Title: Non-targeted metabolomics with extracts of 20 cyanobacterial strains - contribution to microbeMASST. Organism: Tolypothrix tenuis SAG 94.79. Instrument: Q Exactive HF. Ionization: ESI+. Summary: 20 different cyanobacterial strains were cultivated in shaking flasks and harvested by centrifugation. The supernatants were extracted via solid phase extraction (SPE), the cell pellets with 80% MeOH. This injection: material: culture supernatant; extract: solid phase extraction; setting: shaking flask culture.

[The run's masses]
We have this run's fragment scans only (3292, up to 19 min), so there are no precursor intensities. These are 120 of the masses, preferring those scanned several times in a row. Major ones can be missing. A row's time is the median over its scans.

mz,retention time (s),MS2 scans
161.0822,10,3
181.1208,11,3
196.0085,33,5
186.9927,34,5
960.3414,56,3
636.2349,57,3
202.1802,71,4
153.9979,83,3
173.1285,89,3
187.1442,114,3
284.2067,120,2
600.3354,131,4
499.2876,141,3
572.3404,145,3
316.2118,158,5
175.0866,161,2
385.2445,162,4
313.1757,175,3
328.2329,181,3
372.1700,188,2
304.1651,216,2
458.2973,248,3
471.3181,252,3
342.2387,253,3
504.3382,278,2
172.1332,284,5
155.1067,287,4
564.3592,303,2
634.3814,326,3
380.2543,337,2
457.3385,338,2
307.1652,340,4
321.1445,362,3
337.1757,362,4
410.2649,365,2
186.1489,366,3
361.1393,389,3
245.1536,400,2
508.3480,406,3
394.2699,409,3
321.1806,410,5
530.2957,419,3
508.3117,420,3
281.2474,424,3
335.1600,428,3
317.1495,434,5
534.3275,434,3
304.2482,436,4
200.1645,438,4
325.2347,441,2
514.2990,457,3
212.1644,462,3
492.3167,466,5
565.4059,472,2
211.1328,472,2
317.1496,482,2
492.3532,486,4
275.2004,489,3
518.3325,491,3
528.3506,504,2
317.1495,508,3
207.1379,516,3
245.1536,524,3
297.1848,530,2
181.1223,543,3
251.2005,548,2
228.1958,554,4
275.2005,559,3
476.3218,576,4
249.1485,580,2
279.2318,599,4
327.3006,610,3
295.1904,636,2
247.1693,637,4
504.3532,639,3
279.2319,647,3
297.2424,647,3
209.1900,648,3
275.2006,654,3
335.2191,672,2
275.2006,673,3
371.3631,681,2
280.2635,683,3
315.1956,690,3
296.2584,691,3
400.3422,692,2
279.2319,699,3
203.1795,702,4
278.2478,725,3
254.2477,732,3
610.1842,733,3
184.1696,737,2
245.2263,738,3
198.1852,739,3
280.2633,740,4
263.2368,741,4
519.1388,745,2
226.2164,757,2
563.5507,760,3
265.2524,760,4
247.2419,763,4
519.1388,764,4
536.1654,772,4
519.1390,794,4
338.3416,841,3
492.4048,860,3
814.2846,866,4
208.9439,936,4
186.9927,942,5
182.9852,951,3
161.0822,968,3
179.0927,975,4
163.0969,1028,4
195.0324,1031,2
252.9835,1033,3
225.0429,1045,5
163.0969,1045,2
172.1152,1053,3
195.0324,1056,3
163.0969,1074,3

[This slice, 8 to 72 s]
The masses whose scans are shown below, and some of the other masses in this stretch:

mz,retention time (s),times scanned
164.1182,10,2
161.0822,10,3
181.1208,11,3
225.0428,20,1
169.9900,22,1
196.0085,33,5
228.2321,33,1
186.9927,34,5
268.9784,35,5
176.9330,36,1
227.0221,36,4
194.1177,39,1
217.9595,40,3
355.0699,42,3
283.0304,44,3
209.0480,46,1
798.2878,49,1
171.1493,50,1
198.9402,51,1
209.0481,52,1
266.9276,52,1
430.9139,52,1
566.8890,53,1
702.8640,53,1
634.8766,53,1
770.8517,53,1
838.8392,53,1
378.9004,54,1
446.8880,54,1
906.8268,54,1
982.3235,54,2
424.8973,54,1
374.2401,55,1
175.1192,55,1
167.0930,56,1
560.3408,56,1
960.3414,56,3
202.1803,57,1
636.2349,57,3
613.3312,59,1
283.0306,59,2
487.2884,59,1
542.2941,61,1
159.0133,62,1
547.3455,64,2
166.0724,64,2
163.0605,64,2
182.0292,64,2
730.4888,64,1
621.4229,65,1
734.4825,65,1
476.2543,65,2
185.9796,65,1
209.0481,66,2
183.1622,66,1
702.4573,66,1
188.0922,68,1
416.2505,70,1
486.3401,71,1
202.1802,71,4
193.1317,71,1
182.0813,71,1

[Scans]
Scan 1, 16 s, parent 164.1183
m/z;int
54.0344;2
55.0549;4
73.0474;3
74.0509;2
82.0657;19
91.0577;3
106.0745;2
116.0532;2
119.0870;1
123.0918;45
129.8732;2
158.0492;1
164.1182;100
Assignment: Ion formula C9H14N3+; adduct and structure open.
Peaks:
54.0344 C3H4N+
55.0549 C4H7+
82.0657 C5H8N+ loss of C4H6N2
123.0918 C7H11N2+ loss of C2H3N
164.1182 C9H14N3+ (precursor)

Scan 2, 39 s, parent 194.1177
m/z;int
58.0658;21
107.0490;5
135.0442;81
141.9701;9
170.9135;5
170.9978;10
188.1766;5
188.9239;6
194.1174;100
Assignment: Tentatively (4-carboxyphenyl)methyl-trimethylazanium, C[N+](C)(C)Cc1ccc(C(=O)O)cc1 (C11H16NO2, [M]+).
Possible structures for C11H16NO2 [M]+ (probability):
(4-carboxyphenyl)methyl-trimethylazanium, C[N+](C)(C)Cc1ccc(C(=O)O)cc1, p=0.56
(3-carboxyphenyl)methyl-trimethylazanium, C[N+](C)(C)Cc1cccc(C(=O)O)c1, p=0.06
not listed, p=0.38
Peaks:
58.0658 C3H8N+
107.0490 C7H7O+ loss of C4H9NO
135.0442 C8H7O2+ loss of C3H9N
194.1174 C11H16NO2+ (precursor)

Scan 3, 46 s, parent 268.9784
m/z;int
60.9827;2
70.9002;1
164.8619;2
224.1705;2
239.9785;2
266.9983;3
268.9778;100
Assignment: Likely inorganic or metal-containing ion.

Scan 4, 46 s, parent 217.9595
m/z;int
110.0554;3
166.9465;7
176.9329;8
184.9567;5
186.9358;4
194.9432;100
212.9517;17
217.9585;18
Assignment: Likely inorganic or metal-containing ion.

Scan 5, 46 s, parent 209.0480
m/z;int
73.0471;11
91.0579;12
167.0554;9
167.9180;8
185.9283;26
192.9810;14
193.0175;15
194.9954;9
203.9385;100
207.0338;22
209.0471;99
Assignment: Likely inorganic or metal-containing ion.

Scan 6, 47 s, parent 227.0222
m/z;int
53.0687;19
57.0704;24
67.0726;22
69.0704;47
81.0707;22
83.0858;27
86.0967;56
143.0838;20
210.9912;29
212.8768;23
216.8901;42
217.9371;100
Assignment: Likely inorganic or metal-containing ion. This scan alone may not settle the call.

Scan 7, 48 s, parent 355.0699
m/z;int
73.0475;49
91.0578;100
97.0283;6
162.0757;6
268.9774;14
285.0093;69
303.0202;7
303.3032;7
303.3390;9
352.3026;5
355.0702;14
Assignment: Likely siloxane background ion.

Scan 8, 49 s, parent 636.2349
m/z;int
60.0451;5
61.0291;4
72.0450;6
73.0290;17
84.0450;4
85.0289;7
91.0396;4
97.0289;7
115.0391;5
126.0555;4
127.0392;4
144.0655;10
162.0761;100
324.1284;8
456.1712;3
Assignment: Ion C23H42NO19+, likely [M+H]+ of C23H41NO19; structure open. Likely class: Organooxygen compounds.
Peaks:
60.0451 C2H6NO+
72.0450 C3H6NO+
73.0290 C3H5O2+
85.0289 C4H5O2+
97.0289 C5H5O2+
115.0391 C5H7O3+
126.0555 C6H8NO2+
144.0655 C6H10NO3+
162.0761 C6H12NO4+

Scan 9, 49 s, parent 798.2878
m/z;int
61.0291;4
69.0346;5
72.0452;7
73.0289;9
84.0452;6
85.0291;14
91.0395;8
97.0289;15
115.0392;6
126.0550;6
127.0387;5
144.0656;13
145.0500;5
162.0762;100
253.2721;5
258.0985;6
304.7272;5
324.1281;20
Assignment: By mass alone: 162.0762 C6H12NO4+, 145.0500 C6H9O4+, 144.0656 C6H10NO3+, 126.0550 C6H8NO2+, 115.0392 C5H7O3+, 97.0289 C5H5O2+, 91.0395 C3H7O3+, 73.0289 C3H5O2+.

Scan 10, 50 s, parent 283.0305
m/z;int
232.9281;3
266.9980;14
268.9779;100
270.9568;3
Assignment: Likely inorganic or metal-containing ion.

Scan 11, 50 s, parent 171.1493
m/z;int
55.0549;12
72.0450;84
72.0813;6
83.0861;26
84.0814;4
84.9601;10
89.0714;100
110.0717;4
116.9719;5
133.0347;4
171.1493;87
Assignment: Ion C9H19N2O+, likely [M+H]+ of C9H18N2O; structure open.
Possible structures for C9H18N2O [M+H]+ (probability):
3-Cyclohexyl-1,1-dimethylurea, CN(C)C(=O)NC1CCCCC1, p=0.27
not listed, p=0.73
Peaks:
55.0549 C4H7+
72.0450 C3H6NO+ loss of C6H13N
72.0813 C4H10N+ loss of C5H9NO
83.0861 C6H11+ loss of C3H8N2O
89.0714 C3H9N2O+ loss of C6H10
171.1493 C9H19N2O+ (precursor)

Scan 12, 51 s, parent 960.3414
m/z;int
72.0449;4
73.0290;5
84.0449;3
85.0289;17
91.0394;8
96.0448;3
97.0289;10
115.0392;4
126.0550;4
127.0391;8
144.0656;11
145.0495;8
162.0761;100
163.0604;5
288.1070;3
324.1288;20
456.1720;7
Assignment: By mass alone: 145.0495 C6H9O4+, 144.0656 C6H10NO3+, 127.0391 C6H7O3+, 97.0289 C5H5O2+, 91.0394 C3H7O3+, 85.0289 C4H5O2+.

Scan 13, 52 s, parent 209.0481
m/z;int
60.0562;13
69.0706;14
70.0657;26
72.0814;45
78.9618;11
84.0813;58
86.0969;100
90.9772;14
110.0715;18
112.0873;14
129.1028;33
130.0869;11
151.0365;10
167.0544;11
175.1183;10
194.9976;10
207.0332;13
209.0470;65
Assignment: Likely siloxane background ion. This scan alone may not settle the call.

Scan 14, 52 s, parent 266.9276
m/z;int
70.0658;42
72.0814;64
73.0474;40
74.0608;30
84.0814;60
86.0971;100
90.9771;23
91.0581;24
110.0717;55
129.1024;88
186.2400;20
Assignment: No annotation.

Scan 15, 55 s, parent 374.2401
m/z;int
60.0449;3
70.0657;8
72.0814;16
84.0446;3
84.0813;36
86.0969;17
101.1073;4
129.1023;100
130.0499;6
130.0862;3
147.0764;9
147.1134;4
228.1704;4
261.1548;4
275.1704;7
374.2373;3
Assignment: Tentatively asparagylleucyllysine, CC(C)CC(NC(=O)C(N)CC(N)=O)C(=O)NC(CCCCN)C(=O)O or a related isomer (C16H31N5O5, [M+H]+). Likely class: Polypeptides.
Possible structures for C16H31N5O5 [M+H]+ (probability):
asparagylleucyllysine, CC(C)CC(NC(=O)C(N)CC(N)=O)C(=O)NC(CCCCN)C(=O)O, p=0.19
asparagylisoleucyllysine, CCC(C)C(NC(=O)C(N)CC(N)=O)C(=O)NC(CCCCN)C(=O)O, p=0.07
not listed, p=0.74
Peaks:
70.0657 C4H8N+
72.0814 C4H10N+
84.0813 C5H10N+
86.0969 C5H12N+
129.1023 C6H13N2O+
130.0499 C5H8NO3+
147.0764 C5H11N2O3+
147.1134 C6H15N2O2+
228.1704 C11H22N3O2+
374.2373 C16H32N5O5+ (precursor)

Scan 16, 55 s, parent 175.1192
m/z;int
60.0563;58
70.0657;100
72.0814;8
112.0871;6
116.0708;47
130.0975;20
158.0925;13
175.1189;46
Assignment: Level 2: Arginine | C6H14N4O2 | [M+H]+ | N=C(N)NCCCC(N)C(=O)O Stereochemistry is not determined.
Peaks:
70.0657 C4H8N+
72.0814 C4H10N+
112.0871 C5H10N3+ loss of CH5NO2
116.0708 C5H10NO2+ loss of CH5N3
130.0975 C5H12N3O+ loss of CH3NO
158.0925 C6H12N3O2+ loss of NH3
175.1189 C6H15N4O2+ (precursor)

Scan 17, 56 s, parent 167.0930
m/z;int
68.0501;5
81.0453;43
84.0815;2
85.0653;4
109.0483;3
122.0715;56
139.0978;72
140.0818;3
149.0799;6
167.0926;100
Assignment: Ion formula C7H11N4O+; adduct and structure open.
Peaks:
68.0501 C4H6N+ loss of C3H5N3O
81.0453 C4H5N2+ loss of C3H6N2O
85.0653 C5H9O+ loss of C2H2N4
122.0715 C6H8N3+ loss of CH3NO
139.0978 C6H11N4+ loss of CO
167.0926 C7H11N4O+ (precursor)

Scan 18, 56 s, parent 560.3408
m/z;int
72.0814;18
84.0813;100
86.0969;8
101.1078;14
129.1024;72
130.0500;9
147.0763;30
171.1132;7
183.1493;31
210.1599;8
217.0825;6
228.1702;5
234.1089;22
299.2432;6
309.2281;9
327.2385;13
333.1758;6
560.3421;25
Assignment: By mass alone: 171.1132 C8H15N2O2+, 147.0763 C5H11N2O3+, 130.0500 C5H8NO3+, 129.1024 C6H13N2O+, 101.1078 C5H13N2+, 86.0969 C5H12N+, 84.0813 C5H10N+, 72.0814 C4H10N+.

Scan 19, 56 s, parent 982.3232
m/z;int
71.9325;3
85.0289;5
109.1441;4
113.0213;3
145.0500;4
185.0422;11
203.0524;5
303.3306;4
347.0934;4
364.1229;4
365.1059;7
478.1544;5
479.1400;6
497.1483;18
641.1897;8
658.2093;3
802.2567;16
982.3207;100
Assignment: By mass alone: 145.0500 C6H9O4+, 85.0289 C4H5O2+.

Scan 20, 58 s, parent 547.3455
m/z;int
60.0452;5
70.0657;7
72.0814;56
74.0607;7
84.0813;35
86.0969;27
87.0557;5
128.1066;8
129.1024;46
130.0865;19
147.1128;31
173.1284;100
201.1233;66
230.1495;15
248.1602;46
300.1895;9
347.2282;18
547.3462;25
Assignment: Ion C24H47N6O8+, likely [M+H]+ of C24H46N6O8; structure open. Likely class: Carboxylic acids and derivatives.
Peaks:
60.0452 C2H6NO+
70.0657 C4H8N+
72.0814 C4H10N+
74.0607 C3H8NO+
84.0813 C5H10N+
86.0969 C5H12N+
87.0557 C3H7N2O+
128.1066 C7H14NO+
129.1024 C6H13N2O+
130.0865 C6H12NO2+
147.1128 C6H15N2O2+
173.1284 C8H17N2O2+
201.1233 C9H17N2O3+
230.1495 C10H20N3O3+
248.1602 C10H22N3O4+
547.3462 C24H47N6O8+ (precursor)

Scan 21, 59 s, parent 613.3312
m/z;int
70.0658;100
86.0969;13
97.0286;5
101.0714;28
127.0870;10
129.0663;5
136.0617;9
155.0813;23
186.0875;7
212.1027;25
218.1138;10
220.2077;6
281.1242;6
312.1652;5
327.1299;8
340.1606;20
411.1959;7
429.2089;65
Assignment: Ion C26H45N8O9+, likely [M+H]+ of C26H44N8O9; structure open.
Peaks:
70.0658 C4H8N+
86.0969 C5H12N+
97.0286 C5H5O2+
101.0714 C4H9N2O+
127.0870 C6H11N2O+
129.0663 C5H9N2O2+
155.0813 C7H11N2O2+
186.0875 C7H12N3O3+
212.1027 C9H14N3O3+
218.1138 C8H16N3O4+
312.1652 C12H26NO8+
327.1299 C13H19N4O6+
340.1606 C13H26NO9+
411.1959 C12H27N8O8+
429.2089 C17H29N6O7+

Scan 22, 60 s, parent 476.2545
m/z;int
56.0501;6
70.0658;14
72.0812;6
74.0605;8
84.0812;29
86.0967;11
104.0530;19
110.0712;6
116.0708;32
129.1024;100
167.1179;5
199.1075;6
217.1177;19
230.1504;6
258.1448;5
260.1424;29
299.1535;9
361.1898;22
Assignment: Ion C20H38N5O6S+, likely [M+H]+ of C20H37N5O6S; structure open. Likely class: Carboxylic acids and derivatives.
Possible structures for C20H37N5O6S [M+H]+ (probability):
CSCCC(N)C(=O)NC(CCCCN)C(=O)NC(C(=O)N1CCCC1C(=O)O)C(C)O (in silico), p=0.20
not listed, p=0.80
Peaks:
56.0501 C3H6N+
70.0658 C4H8N+
72.0812 C4H10N+
74.0605 C3H8NO+
84.0812 C5H10N+
86.0967 C5H12N+
104.0530 C4H10NS+
110.0712 C5H8N3+
116.0708 C5H10NO2+
129.1024 C6H13N2O+
167.1179 C9H15N2O+
199.1075 C9H15N2O3+
230.1504 C10H20N3O3+
258.1448 C11H20N3O4+
260.1424 C11H22N3O2S+

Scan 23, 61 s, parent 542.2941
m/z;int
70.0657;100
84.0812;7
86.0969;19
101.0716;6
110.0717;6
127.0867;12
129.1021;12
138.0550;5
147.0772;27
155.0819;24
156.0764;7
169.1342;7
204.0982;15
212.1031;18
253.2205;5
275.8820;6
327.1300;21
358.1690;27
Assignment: Ion C23H40N7O8+, likely [M+H]+ of C23H39N7O8; structure open. Likely class: Polypeptides.
Peaks:
70.0657 C4H8N+
84.0812 C5H10N+
86.0969 C5H12N+
101.0716 C4H9N2O+
110.0717 C5H8N3+
127.0867 C6H11N2O+
129.1021 C6H13N2O+
138.0550 C7H8NO2+
147.0772 C5H11N2O3+
155.0819 C7H11N2O2+
156.0764 C6H10N3O2+
169.1342 C9H17N2O+
204.0982 C7H14N3O4+
212.1031 C9H14N3O3+
327.1300 C13H19N4O6+
358.1690 C9H24N7O8+

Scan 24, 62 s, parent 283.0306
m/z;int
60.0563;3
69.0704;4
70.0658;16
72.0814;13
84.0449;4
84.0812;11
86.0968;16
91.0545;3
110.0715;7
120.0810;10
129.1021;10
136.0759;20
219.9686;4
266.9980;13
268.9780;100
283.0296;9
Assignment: Likely inorganic or metal-containing ion. This scan alone may not settle the call.

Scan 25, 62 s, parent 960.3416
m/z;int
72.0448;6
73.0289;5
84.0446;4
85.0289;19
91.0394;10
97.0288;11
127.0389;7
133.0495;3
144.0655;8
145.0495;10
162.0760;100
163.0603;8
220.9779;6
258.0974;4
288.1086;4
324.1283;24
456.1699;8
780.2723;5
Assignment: By mass alone: 163.0603 C6H11O5+, 144.0655 C6H10NO3+, 127.0389 C6H7O3+, 97.0288 C5H5O2+, 91.0394 C3H7O3+, 85.0289 C4H5O2+, 73.0289 C3H5O2+, 72.0448 C3H6NO+.

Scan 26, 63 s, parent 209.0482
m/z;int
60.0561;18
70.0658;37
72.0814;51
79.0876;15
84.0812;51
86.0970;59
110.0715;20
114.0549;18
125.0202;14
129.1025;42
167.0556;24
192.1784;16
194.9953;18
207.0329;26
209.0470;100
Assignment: Likely siloxane background ion. This scan alone may not settle the call.

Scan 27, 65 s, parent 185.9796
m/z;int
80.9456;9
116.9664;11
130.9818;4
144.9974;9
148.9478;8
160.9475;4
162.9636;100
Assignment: Likely inorganic or metal-containing ion.

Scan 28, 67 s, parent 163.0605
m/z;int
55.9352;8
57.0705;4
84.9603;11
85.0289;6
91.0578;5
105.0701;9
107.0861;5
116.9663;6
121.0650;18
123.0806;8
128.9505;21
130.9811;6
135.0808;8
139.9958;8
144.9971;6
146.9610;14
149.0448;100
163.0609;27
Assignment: Likely siloxane background ion.

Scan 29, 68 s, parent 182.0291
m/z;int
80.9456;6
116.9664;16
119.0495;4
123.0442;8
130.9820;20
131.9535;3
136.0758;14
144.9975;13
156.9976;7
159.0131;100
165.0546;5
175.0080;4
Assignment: Likely inorganic or metal-containing ion. This scan alone may not settle the call.

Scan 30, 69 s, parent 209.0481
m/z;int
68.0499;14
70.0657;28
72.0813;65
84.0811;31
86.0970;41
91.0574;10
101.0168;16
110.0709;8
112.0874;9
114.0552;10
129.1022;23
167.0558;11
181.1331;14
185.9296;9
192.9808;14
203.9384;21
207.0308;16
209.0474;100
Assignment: Likely siloxane background ion. This scan alone may not settle the call.

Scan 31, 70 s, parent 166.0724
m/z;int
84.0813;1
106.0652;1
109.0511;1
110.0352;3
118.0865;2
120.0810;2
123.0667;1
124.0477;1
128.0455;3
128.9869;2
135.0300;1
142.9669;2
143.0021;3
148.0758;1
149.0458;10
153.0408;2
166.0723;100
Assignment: Ion C6H8N5O+, likely [M+H]+ of C6H7N5O; structure open.

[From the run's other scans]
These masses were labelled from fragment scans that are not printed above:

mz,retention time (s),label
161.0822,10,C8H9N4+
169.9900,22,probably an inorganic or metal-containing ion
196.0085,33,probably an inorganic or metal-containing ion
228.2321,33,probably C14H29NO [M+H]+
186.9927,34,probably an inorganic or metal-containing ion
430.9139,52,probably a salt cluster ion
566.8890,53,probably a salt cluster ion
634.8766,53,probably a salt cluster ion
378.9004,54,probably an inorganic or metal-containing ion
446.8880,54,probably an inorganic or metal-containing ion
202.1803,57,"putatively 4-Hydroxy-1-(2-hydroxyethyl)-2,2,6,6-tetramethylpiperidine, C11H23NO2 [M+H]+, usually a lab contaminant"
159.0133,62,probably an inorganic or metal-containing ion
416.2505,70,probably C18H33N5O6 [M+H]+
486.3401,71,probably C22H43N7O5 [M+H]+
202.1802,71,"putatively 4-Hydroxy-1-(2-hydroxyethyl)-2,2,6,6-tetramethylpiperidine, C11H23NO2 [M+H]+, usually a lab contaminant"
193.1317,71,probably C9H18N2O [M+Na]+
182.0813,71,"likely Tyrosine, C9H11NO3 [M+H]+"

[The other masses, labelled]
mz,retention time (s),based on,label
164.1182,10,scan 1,C9H14N3+
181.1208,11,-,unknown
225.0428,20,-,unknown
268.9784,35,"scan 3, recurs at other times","probably an inorganic or metal-containing ion (perhaps background, or a peak's tail)"
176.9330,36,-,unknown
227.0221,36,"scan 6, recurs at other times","probably an inorganic or metal-containing ion (perhaps background, or a peak's tail)"
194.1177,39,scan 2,"tentatively (4-carboxyphenyl)methyl-trimethylazanium, C11H16NO2 [M]+, usually a lab contaminant"
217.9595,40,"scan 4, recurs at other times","probably an inorganic or metal-containing ion (perhaps background, or a peak's tail)"
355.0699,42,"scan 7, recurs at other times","probably a siloxane background ion (perhaps background, or a peak's tail)"
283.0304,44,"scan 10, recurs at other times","probably an inorganic or metal-containing ion (perhaps background, or a peak's tail)"
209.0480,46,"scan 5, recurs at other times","probably an inorganic or metal-containing ion (perhaps background, or a peak's tail)"
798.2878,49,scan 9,unknown
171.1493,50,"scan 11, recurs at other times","probably C9H18N2O [M+H]+ (perhaps background, or a peak's tail)"
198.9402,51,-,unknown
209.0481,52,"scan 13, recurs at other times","probably a siloxane background ion (perhaps background, or a peak's tail)"
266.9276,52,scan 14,unknown
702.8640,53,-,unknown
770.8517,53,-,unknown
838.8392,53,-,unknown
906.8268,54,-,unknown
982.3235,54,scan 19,unknown
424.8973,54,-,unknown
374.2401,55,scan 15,"tentatively asparagylleucyllysine or an isomer, C16H31N5O5 [M+H]+"
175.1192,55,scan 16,"putatively Arginine, C6H14N4O2 [M+H]+"
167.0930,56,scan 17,C7H11N4O+
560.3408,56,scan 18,unknown
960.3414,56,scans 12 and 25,unknown
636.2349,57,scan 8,probably C23H41NO19 [M+H]+
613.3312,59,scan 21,probably C26H44N8O9 [M+H]+
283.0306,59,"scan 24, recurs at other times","probably an inorganic or metal-containing ion (perhaps background, or a peak's tail)"
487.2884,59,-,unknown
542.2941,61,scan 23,probably C23H39N7O8 [M+H]+
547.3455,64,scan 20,probably C24H46N6O8 [M+H]+
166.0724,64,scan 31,probably C6H7N5O [M+H]+
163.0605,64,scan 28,probably a siloxane background ion
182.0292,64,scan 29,probably an inorganic or metal-containing ion
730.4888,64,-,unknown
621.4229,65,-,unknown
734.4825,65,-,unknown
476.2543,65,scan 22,probably C20H37N5O6S [M+H]+
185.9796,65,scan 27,probably an inorganic or metal-containing ion
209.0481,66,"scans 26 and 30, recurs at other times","probably a siloxane background ion (perhaps background, or a peak's tail)"
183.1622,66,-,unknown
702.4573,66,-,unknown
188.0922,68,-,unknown